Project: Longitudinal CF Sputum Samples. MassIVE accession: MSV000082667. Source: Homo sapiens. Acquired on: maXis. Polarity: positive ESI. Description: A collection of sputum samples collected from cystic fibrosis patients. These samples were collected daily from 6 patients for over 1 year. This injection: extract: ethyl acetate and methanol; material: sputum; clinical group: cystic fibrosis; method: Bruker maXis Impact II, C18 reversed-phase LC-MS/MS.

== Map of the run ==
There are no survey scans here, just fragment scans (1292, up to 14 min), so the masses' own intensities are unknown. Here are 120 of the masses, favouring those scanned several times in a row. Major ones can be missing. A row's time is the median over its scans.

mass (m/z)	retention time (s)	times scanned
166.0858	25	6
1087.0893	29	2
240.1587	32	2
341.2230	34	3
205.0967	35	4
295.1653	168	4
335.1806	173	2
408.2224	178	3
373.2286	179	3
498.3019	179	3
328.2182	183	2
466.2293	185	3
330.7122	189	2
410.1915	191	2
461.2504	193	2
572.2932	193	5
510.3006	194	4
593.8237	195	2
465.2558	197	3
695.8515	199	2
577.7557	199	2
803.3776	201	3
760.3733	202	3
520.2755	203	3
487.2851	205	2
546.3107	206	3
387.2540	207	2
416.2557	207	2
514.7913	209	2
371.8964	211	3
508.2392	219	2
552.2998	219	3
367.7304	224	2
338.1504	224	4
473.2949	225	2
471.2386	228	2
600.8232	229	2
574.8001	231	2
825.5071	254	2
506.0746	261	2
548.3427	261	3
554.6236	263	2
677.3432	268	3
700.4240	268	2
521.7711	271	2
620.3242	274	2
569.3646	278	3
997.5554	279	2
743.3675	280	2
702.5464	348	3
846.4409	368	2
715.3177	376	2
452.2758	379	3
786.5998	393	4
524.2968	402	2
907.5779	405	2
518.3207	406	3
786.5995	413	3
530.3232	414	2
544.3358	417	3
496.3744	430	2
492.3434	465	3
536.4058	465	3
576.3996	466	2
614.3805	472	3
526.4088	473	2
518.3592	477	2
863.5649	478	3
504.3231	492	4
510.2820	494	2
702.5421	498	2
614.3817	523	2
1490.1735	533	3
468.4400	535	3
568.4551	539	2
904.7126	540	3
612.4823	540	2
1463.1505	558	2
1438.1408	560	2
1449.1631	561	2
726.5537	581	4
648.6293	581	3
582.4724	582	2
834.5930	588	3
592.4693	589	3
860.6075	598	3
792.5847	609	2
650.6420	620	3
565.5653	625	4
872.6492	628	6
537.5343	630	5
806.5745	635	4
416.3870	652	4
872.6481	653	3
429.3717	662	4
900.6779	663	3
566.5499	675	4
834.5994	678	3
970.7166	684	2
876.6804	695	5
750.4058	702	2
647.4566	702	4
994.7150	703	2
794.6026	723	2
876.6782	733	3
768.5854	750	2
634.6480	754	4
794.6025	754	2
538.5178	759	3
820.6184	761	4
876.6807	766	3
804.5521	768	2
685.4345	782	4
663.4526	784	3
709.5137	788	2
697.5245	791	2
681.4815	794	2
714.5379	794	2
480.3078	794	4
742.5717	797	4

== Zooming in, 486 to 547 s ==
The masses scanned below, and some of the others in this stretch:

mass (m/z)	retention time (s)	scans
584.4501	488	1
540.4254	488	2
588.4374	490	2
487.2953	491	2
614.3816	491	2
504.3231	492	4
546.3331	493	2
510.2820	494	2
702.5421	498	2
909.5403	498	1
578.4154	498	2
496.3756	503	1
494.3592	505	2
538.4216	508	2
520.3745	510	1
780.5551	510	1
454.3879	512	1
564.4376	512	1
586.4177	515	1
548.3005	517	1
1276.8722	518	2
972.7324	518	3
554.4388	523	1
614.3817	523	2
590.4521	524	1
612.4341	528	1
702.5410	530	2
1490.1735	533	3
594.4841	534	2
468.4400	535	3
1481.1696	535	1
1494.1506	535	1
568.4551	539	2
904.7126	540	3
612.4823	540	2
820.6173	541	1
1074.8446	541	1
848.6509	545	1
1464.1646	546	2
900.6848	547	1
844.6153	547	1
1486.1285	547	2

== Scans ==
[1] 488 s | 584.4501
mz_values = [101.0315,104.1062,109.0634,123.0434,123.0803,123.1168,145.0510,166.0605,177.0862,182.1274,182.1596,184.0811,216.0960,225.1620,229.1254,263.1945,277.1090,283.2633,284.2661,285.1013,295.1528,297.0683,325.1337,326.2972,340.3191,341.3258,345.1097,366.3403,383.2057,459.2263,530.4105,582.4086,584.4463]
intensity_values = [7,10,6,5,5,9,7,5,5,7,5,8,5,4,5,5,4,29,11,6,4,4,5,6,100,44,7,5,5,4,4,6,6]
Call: Ion formula probably C33H62NO7+.
Peak formulas, by exact mass: m/z 584.4463 C33H62NO7+ precursor | m/z 340.3191 C21H42NO2+ | m/z 295.1528 C16H23O5+ | m/z 225.1620 C17H21+ | m/z 123.1168 C9H15+ | m/z 123.0803 C8H11O+ | m/z 123.0434 C7H7O2+ | m/z 104.1062 C5H14NO+

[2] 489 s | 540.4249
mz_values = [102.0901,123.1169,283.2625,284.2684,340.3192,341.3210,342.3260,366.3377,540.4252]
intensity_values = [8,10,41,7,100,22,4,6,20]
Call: Ion C31H58NO6+, likely [M+H]+ of C31H57NO6; structure open.
Peak formulas, by exact mass: m/z 540.4252 C31H58NO6+ precursor | m/z 340.3192 C21H42NO2+ | m/z 283.2625 C18H35O2+ | m/z 123.1169 C9H15+ | m/z 102.0901 C5H12NO+
Structure candidates for C31H57NO6 [M+H]+, most likely first: CCCCCCCCCCCCCCCC(=O)OCCN1C(C)(C)CC(OC(=O)CCC(=O)O)CC1(C)C (in silico) 0.23 | not listed 0.77

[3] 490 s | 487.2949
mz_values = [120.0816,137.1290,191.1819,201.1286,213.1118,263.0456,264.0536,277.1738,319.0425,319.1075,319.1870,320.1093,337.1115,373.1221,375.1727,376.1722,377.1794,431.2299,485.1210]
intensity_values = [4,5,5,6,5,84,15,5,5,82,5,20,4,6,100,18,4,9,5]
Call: Ion formula probably C29H44O4P+. This scan alone may not settle the call.
Peak formulas, by exact mass: m/z 319.1075 C17H20O4P+ | m/z 264.0536 C13H13O4P+• | m/z 263.0456 C13H12O4P+

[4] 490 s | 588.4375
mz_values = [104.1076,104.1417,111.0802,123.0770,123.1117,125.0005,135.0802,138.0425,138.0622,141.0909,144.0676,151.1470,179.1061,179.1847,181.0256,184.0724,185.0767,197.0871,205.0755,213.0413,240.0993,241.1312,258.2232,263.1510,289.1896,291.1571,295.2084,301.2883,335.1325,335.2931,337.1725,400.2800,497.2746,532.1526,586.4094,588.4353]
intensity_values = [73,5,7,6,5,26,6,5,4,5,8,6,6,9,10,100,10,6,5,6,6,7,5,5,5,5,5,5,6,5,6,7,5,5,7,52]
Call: Likely the lipid LPC 24:1 or its isomer PC O-24:1 (C32H64NO7P, [M+H-H2O]+).
Peak formulas, by exact mass: m/z 588.4353 C32H63NO6P+ precursor | m/z 400.2800 C18H43NO6P+ | m/z 335.2931 C22H39O2+ | m/z 301.2883 C22H37+ | m/z 240.0993 C8H19NO5P+ | m/z 181.0256 C5H10O5P+ | m/z 179.1061 C11H15O2+ | m/z 151.1470 C11H19+ | m/z 141.0909 C8H13O2+ | m/z 135.0802 C9H11O+ | m/z 111.0802 C7H11O+ | m/z 104.1076 C5H14NO+

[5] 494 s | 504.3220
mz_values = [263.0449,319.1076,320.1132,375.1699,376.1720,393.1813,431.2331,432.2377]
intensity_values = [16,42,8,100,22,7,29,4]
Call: [M+NH4]+ of C29H43O4P; best candidate, uncertain: CC(C)(C)c1cc2c(c(C(C)(C)C)c1)OP(=O)(O)Oc1c(cc(C(C)(C)C)cc1C(C)(C)C)C2.
Peak formulas, by exact mass: m/z 431.2331 C25H36O4P+ (loss of C4H11N) | m/z 375.1699 C21H28O4P+ | m/z 319.1076 C17H20O4P+ | m/z 263.0449 C13H12O4P+
Structure candidates for C29H43O4P [M+NH4]+, most likely first: CC(C)(C)c1cc2c(c(C(C)(C)C)c1)OP(=O)(O)Oc1c(cc(C(C)(C)C)cc1C(C)(C)C)C2 0.60 | not listed 0.40

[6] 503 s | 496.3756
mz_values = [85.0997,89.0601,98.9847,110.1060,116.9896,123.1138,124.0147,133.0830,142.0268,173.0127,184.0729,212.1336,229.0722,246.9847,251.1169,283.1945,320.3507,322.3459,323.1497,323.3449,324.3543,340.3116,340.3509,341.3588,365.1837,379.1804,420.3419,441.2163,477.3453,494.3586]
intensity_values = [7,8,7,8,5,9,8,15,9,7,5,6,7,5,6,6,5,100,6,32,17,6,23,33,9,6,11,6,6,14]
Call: The ion is C25H55NO6P+. This scan alone may not settle the call.

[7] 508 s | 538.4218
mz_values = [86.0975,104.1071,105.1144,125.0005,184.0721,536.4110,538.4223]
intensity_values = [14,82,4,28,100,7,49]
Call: Tentatively the lipid LPC O-20:0 (C28H60NO6P, [M+H]+). This scan alone may not settle the call.
Peak formulas, by exact mass: m/z 538.4223 C28H61NO6P+ precursor | m/z 104.1071 C5H14NO+

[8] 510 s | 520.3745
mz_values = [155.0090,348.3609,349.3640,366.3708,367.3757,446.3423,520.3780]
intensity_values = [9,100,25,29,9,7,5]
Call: Likely the lipid LPE O-22:2 (C27H54NO6P, [M+H]+).
Peak formulas, by exact mass: m/z 520.3780 C27H55NO6P+ precursor | m/z 366.3708 C24H48NO+ | m/z 348.3609 C24H46N+ | m/z 155.0090 C3H8O5P+

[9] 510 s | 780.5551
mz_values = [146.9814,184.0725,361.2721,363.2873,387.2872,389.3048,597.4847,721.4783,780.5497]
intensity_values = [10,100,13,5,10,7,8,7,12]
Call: Ion C44H79NO8P+, likely [M+H]+ of C44H78NO8P; structure open. This scan alone may not settle the call.
Peak formulas, by exact mass: m/z 780.5497 C44H79NO8P+ precursor | m/z 721.4783 C41H70O8P+ (loss of C3H9N) | m/z 389.3048 C25H41O3+ | m/z 387.2872 C25H39O3+ | m/z 363.2873 C23H39O3+ | m/z 361.2721 C23H37O3+

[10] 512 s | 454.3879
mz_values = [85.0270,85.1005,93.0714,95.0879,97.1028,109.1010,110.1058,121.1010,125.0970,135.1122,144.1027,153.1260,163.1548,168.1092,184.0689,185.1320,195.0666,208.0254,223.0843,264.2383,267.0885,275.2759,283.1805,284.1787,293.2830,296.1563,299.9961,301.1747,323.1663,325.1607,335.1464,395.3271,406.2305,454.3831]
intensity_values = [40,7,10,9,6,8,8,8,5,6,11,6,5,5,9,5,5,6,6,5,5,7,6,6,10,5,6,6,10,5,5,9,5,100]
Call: Low-mass fragments fit 163.1548 C6H19N4O+, 135.1122 C5H15N2O2+, 121.1010 C9H13+, 109.1010 C8H13+, 85.1005 C6H13+. No confident formula. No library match.

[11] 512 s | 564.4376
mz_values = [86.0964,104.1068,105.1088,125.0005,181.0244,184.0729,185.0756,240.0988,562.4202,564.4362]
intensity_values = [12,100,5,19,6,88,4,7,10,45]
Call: Tentatively the lipid LPC O-22:1 (C30H62NO6P, [M+H]+).
Peak formulas, by exact mass: m/z 564.4362 C30H63NO6P+ precursor | m/z 240.0988 C8H19NO5P+ | m/z 181.0244 C5H10O5P+ | m/z 104.1068 C5H14NO+ | m/z 86.0964 C5H12N+

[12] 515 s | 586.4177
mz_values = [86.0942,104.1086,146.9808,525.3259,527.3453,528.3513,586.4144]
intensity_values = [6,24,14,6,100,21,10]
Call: Appears at about the same time as scan 11, and the two masses fit one molecule, C30H62NO6P, as [M+H]+ there and [M+Na]+ here. Likely the lipid LPC O-22:1 (C30H62NO6P, [M+Na]+).
Peak formulas, by exact mass: m/z 586.4144 C30H62NNaO6P+ precursor | m/z 527.3453 C27H53NaO6P+ (loss of C3H9N) | m/z 146.9808 C2H5NaO4P+

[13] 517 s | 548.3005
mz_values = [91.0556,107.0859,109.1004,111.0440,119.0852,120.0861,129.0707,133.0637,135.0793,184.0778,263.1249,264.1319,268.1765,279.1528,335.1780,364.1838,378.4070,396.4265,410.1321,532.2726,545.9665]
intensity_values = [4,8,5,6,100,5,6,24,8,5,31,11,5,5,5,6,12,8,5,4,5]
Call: Ion formula probably C34H38N5O2+.
Peak formulas, by exact mass: m/z 335.1780 C26H23+ | m/z 268.1765 C12H22N5O2+ | m/z 135.0793 C9H11O+ | m/z 133.0637 C9H9O+ | m/z 119.0852 C9H11+ | m/z 111.0440 C6H7O2+ | m/z 109.1004 C8H13+ | m/z 107.0859 C8H11+

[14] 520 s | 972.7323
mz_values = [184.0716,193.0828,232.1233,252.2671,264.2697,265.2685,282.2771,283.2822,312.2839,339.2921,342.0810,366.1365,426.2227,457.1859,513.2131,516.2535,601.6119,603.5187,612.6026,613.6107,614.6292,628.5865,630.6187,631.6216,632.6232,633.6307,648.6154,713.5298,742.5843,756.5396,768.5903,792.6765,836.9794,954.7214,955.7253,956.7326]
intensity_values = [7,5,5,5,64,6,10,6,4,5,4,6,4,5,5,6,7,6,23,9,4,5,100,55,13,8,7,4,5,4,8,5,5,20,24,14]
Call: The ion is C54H102NO13+.

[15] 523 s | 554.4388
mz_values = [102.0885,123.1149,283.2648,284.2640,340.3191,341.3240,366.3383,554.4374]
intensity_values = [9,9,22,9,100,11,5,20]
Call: The ion is C32H60NO6+. Likely class: Fatty Acyls. This scan alone may not settle the call.
Peak formulas, by exact mass: m/z 554.4374 C32H60NO6+ precursor | m/z 340.3191 C21H42NO2+

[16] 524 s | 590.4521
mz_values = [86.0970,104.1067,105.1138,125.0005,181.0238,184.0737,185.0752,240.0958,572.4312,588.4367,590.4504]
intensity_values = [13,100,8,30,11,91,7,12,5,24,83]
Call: Ion formula probably C32H65NO6P+. This scan alone may not settle the call.

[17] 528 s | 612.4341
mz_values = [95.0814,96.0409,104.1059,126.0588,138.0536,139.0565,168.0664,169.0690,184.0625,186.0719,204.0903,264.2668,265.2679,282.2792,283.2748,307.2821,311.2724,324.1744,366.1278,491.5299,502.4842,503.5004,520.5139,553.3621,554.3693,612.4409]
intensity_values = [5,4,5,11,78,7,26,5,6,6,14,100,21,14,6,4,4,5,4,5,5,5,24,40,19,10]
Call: Tentatively the lipid LPC O-24:2 (C32H64NO6P, [M+Na]+). Another ion of the same compound would help confirm this.
Peak formulas, by exact mass: m/z 612.4409 C32H64NNaO6P+ precursor | m/z 553.3621 C29H55NaO6P+ (loss of C3H9N) | m/z 311.2724 C23H35+ | m/z 264.2668 C18H34N+ | m/z 138.0536 C7H8NO2+ | m/z 104.1059 C5H14NO+ | m/z 96.0409 C3H7NNaO+

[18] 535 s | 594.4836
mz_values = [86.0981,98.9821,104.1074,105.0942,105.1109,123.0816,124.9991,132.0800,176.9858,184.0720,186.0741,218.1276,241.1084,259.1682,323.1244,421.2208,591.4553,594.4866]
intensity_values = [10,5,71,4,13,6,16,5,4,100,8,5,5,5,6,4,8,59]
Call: Tentatively the lipid LPC O-24:0 (C32H68NO6P, [M+H]+). This scan alone may not settle the call.
Peak formulas, by exact mass: m/z 594.4866 C32H69NO6P+ precursor | m/z 259.1682 C17H23O2+ | m/z 132.0800 C9H10N+ | m/z 124.9991 C2H6O4P+ | m/z 104.1074 C5H14NO+

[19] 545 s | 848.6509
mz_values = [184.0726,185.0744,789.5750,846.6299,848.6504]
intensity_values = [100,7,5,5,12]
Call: Tentatively the lipid PC O-42:6 (C50H90NO7P, [M+H]+). This scan alone may not settle the call.
Peak formulas, by exact mass: m/z 848.6504 C50H91NO7P+ precursor | m/z 789.5750 C47H82O7P+ (loss of C3H9N)

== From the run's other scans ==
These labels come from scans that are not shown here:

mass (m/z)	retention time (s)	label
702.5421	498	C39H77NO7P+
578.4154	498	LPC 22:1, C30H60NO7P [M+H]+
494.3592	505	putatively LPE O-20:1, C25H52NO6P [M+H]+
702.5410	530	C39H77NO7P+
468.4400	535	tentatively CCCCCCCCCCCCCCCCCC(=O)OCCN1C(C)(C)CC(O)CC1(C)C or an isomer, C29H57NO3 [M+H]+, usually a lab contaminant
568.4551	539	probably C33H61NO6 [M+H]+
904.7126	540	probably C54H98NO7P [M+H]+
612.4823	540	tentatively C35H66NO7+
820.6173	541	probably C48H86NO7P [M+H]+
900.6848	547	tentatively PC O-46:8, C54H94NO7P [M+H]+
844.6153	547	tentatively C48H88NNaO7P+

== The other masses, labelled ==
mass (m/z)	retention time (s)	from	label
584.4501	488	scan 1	tentatively C33H62NO7+
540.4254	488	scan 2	probably C31H57NO6 [M+H]+
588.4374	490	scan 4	likely LPC 24:1 or its isomer PC O-24:1, C32H64NO7P [M+H-H2O]+
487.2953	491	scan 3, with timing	probably [M+H]+ of the molecule that gives 504.3231 (C29H43O4P), usually a lab contaminant
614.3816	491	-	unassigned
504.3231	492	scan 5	tentatively CC(C)(C)c1cc2c(c(C(C)(C)C)c1)OP(=O)(O)Oc1c(cc(C(C)(C)C)cc1C(C)(C)C)C2, C29H43O4P [M+NH4]+, usually a lab contaminant
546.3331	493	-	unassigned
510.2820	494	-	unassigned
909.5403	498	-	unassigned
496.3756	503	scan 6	probably C25H55NO6P+
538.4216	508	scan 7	tentatively LPC O-20:0, C28H60NO6P [M+H]+
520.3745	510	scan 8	likely LPE O-22:2, C27H54NO6P [M+H]+
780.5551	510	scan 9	probably C44H78NO8P [M+H]+
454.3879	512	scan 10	unassigned
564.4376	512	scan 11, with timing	probably [M+H]+ of the molecule that gives 586.4177 (likely LPC O-22:1)
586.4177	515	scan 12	likely LPC O-22:1, C30H62NO6P [M+Na]+
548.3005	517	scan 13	tentatively C34H38N5O2+
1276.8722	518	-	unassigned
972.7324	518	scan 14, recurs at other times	probably C54H102NO13+ (perhaps background, or a peak's tail)
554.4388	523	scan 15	probably C32H60NO6+
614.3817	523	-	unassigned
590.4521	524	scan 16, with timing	probably [M+H]+ of the molecule that gives 612.4341 (tentatively LPC O-24:2)
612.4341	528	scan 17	tentatively LPC O-24:2, C32H64NO6P [M+Na]+
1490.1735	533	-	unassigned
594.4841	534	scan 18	tentatively LPC O-24:0, C32H68NO6P [M+H]+
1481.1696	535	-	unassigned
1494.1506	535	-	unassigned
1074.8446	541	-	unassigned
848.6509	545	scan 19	tentatively PC O-42:6, C50H90NO7P [M+H]+
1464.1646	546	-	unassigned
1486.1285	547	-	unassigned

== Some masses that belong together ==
- At 492 s, 2 masses probably come from one molecule, tentatively CC(C)(C)c1cc2c(c(C(C)(C)C)c1)OP(=O)(O)Oc1c(cc(C(C)(C)C)cc1C(C)(C)C)C2 (C29H43O4P), usually a lab contaminant: 504.3231 [M+NH4]+ and 487.2953 [M+H]+.
- At 515 s, 2 masses probably come from one molecule, likely LPC O-22:1 (C30H62NO6P): 586.4177 [M+Na]+ and 564.4376 [M+H]+.
- At 528 s, 2 masses probably come from one molecule, tentatively LPC O-24:2 (C32H64NO6P): 612.4341 [M+Na]+ and 590.4521 [M+H]+.